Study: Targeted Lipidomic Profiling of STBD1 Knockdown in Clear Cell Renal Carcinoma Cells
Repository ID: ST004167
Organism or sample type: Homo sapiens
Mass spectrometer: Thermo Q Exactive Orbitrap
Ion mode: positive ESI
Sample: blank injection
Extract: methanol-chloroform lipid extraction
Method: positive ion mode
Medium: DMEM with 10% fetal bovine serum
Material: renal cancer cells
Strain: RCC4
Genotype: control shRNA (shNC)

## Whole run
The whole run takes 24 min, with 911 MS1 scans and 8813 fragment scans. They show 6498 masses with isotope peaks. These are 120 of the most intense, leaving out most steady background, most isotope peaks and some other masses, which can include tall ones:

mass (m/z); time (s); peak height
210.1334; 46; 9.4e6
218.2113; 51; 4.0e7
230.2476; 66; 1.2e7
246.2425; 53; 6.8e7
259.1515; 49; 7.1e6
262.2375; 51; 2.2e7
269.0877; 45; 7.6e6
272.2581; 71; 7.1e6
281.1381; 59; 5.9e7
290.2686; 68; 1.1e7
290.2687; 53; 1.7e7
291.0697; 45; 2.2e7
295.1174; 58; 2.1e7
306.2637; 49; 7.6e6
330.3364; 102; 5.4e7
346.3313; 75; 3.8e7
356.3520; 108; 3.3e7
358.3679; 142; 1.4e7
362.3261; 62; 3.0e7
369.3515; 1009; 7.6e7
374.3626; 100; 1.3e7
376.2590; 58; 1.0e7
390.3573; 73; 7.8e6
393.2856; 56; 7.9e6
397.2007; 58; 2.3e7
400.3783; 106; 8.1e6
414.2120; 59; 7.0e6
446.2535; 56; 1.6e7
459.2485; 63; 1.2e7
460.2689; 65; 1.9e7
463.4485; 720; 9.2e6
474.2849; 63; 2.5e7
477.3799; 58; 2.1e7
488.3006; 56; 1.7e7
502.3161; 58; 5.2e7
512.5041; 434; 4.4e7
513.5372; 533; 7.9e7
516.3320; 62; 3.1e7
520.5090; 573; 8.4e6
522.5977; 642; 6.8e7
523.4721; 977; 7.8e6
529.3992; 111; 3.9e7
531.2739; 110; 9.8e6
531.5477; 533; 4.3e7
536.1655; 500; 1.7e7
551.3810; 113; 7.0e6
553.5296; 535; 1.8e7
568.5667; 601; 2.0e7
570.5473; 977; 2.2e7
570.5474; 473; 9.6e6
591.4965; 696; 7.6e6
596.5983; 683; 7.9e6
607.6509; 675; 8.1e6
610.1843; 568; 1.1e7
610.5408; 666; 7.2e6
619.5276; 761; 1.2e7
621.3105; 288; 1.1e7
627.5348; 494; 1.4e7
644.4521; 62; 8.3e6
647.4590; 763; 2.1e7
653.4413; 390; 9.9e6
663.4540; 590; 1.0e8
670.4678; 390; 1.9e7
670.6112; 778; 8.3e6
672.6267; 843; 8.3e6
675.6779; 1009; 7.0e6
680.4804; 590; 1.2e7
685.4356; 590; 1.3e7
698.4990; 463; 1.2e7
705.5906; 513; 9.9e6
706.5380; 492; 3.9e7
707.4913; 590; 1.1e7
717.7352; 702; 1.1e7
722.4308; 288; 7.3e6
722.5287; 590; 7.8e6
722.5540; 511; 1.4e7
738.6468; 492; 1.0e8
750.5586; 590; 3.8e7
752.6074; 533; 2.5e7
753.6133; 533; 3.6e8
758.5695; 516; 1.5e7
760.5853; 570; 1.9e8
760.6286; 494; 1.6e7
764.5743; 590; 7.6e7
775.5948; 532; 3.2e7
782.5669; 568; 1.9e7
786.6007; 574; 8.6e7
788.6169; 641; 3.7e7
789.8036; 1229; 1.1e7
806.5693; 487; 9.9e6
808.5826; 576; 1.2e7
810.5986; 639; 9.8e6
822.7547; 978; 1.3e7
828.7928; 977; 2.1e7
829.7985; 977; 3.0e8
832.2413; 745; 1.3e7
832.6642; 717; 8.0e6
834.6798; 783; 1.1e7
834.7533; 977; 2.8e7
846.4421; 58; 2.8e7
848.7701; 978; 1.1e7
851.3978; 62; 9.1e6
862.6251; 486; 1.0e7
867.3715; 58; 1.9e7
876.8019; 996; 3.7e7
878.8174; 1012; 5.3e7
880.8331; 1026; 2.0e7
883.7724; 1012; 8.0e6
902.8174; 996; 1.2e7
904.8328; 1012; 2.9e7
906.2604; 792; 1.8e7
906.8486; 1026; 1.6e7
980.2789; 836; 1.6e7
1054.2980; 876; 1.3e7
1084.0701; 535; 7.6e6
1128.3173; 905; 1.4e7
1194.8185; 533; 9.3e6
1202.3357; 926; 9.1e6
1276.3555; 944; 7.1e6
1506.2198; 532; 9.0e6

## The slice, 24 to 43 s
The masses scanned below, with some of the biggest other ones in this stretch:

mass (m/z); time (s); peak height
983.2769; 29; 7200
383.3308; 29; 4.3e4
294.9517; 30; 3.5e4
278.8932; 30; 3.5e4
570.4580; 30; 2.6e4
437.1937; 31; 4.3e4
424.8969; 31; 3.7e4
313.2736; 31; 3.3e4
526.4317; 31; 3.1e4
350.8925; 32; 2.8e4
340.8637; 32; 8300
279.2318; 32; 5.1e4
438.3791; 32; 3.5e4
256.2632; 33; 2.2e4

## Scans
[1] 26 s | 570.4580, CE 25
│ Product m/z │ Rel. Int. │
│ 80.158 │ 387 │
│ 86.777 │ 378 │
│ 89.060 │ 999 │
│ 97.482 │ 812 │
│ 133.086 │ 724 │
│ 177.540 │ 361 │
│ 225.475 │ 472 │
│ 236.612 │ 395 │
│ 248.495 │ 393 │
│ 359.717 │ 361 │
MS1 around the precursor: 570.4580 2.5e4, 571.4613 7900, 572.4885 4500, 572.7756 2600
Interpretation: [M+NH4]+ of C29H60O9; a weak lead is CCCCCCCCCCCCCOCCOCCOCCOCCOCCOCCOCCOCCO or something close to it. Some main peaks are unassigned, so the spectrum may be mixed.

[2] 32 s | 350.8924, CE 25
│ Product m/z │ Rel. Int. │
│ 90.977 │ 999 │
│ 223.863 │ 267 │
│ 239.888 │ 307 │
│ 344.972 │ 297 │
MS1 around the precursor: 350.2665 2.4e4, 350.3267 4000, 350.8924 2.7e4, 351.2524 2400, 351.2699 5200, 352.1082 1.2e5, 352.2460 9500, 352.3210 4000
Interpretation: Likely inorganic or metal-containing ion.

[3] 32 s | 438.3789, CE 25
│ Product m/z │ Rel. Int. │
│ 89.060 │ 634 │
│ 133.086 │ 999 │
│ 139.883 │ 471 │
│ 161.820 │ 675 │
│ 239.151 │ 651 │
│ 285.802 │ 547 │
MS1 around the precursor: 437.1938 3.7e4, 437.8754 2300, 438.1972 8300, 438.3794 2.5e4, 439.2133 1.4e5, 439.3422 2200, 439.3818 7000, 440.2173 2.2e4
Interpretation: Ion C23H52NO6+, likely [M+NH4]+ of C23H48O6; structure open. Likely class: Organooxygen compounds. This scan alone may not settle the call.
Assigned peaks: 239.151: C10H23O6+ (loss of C13H29N)
Ranked candidates for C23H48O6 [M+NH4]+: 2-[2-[2-[2-(2-tridecoxyethoxy)ethoxy]ethoxy]ethoxy]ethanol, CCCCCCCCCCCCCOCCOCCOCCOCCOCCO: 34%; other: 66%

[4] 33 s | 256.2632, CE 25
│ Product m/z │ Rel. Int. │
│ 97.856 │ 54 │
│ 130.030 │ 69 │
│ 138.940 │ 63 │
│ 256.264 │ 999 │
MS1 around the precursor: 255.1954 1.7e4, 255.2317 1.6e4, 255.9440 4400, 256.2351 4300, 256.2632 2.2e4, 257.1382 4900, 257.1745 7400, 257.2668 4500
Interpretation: Tentative composition C16H34NO+.

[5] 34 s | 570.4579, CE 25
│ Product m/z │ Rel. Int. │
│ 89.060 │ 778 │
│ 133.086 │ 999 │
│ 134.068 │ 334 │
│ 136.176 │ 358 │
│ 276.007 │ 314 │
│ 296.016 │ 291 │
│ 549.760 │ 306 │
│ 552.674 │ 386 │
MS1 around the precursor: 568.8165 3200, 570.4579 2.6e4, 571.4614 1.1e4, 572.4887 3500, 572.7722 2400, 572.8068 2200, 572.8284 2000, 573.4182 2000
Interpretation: The ion is C29H64NO9+. This scan alone may not settle the call.

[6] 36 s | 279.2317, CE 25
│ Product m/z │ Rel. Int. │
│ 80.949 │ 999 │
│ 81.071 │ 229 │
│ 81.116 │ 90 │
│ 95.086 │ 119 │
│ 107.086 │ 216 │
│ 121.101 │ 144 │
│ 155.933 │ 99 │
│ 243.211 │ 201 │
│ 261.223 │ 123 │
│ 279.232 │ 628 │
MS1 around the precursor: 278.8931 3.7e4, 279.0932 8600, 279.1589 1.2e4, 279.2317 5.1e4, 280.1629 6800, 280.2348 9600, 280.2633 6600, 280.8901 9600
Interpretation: The ion is C18H31O2+. The spectrum may be mixed.
Assigned peaks: 279.232: C18H31O2+ precursor; 261.223: C18H29O+ (loss of H2O); 243.211: C18H27+ (loss of 2 H2O); 121.101: C9H13+ (loss of C9H18O2); 107.086: C8H11+ (loss of C10H20O2); 95.086: C7H11+ (loss of C11H20O2); 81.071: C6H9+ (loss of C12H22O2)

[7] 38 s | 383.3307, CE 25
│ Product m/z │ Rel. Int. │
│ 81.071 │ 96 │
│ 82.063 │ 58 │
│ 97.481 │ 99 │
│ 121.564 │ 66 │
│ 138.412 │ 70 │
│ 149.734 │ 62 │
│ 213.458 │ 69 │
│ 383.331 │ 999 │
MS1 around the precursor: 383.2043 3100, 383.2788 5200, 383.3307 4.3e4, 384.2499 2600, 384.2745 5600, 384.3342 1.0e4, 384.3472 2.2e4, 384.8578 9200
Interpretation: Tentative composition C27H43O+. This scan alone may not settle the call.

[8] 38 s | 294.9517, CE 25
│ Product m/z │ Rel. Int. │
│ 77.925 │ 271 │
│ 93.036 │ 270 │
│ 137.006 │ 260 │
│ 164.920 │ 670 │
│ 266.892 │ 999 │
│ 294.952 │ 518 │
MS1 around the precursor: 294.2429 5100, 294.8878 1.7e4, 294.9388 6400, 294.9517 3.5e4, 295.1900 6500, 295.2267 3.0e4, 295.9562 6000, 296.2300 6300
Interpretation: Likely inorganic or metal-containing ion. The spectrum may be mixed.

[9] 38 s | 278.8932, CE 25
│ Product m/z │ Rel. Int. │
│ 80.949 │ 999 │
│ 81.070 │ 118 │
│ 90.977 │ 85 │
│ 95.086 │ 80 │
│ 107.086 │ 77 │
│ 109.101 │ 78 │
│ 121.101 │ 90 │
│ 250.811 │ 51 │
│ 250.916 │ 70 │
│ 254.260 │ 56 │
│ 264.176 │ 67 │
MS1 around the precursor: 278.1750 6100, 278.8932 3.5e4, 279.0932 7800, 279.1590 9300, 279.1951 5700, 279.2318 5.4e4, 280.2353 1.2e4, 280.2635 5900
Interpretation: Likely inorganic or metal-containing ion. This scan alone may not settle the call. The spectrum may be mixed.

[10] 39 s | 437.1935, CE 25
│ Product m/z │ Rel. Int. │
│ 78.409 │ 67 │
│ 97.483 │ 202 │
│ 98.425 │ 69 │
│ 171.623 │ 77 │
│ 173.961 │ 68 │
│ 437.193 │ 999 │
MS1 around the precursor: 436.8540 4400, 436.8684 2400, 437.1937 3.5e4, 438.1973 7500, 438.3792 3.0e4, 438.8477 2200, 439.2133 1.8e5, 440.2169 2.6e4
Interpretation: Tentative composition C24H30NaO6+. Another ion of the same compound would help confirm this.

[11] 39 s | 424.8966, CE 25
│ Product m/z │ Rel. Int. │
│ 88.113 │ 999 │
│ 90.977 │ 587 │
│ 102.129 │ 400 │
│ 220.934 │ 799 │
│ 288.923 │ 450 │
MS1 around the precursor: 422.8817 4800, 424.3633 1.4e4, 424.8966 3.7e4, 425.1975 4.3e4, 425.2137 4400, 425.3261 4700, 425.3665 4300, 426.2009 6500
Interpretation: Likely inorganic or metal-containing ion. The spectrum may be mixed.

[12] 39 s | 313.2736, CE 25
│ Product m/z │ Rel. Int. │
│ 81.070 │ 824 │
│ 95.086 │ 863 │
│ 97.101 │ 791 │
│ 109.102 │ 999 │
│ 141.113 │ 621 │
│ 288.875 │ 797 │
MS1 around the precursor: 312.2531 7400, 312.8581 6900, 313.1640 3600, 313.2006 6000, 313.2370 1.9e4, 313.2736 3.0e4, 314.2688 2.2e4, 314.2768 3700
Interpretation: The ion is C19H37O3+.
Assigned peaks: 109.102: C8H13+; 97.101: C7H13+; 95.086: C7H11+; 81.070: C6H9+
Ranked candidates for C19H38O4 [M+H-H2O]+: 2,4-dihydroxyheptadecyl acetate, CCCCCCCCCCCCCC(O)CC(O)COC(C)=O: 12%; other: 88%

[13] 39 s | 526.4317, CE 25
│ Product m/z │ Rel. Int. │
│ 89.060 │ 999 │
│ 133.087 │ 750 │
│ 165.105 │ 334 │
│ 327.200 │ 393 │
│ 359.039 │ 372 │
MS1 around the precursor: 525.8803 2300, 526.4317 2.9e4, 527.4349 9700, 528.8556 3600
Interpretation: Tentative composition C27H60NO8+.
Ranked candidates for C27H56O8 [M+NH4]+: CCCCCCCCCCCCCOCCOCCOCCOCCOCCOCCOCCO: 12%; other: 88%

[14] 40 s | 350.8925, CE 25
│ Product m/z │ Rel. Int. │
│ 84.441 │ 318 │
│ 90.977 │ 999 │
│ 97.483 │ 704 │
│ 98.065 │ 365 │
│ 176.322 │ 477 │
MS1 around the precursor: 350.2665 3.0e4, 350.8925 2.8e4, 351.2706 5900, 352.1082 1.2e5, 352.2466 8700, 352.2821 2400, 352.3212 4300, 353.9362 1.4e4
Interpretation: Likely inorganic or metal-containing ion. This scan alone may not settle the call.

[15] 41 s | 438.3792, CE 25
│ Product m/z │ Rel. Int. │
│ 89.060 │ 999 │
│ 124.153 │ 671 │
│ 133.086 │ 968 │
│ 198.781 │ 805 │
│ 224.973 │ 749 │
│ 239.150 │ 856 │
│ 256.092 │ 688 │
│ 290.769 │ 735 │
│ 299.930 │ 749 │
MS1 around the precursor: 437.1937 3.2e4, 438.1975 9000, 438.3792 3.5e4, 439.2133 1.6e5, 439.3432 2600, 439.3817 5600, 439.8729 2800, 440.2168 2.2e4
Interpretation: Tentative composition C23H52NO6+.

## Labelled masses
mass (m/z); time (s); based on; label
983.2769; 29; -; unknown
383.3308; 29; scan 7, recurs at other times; tentatively C27H43O+ (perhaps background, or a peak's tail)
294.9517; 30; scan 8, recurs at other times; probably an inorganic or metal-containing ion (perhaps background, or a peak's tail)
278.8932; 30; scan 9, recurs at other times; probably an inorganic or metal-containing ion (perhaps background, or a peak's tail)
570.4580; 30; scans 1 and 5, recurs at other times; tentatively CCCCCCCCCCCCCOCCOCCOCCOCCOCCOCCOCCOCCO or an isomer, C29H60O9 [M+NH4]+ (the spectrum may be mixed), usually a lab contaminant (perhaps background, or a peak's tail)
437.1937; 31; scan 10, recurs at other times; tentatively C24H30NaO6+ (perhaps background, or a peak's tail)
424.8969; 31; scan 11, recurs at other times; probably an inorganic or metal-containing ion (perhaps background, or a peak's tail)
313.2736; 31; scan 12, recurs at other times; C19H37O3+ (perhaps background, or a peak's tail)
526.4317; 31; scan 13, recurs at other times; tentatively C27H60NO8+ (perhaps background, or a peak's tail)
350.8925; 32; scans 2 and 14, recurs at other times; probably an inorganic or metal-containing ion (perhaps background, or a peak's tail)
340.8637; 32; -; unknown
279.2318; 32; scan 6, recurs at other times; C18H31O2+ (the spectrum may be mixed) (perhaps background, or a peak's tail)
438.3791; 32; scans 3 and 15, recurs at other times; probably C23H48O6 [M+NH4]+ (perhaps background, or a peak's tail)
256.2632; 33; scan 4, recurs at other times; tentatively C16H34NO+ (perhaps background, or a peak's tail)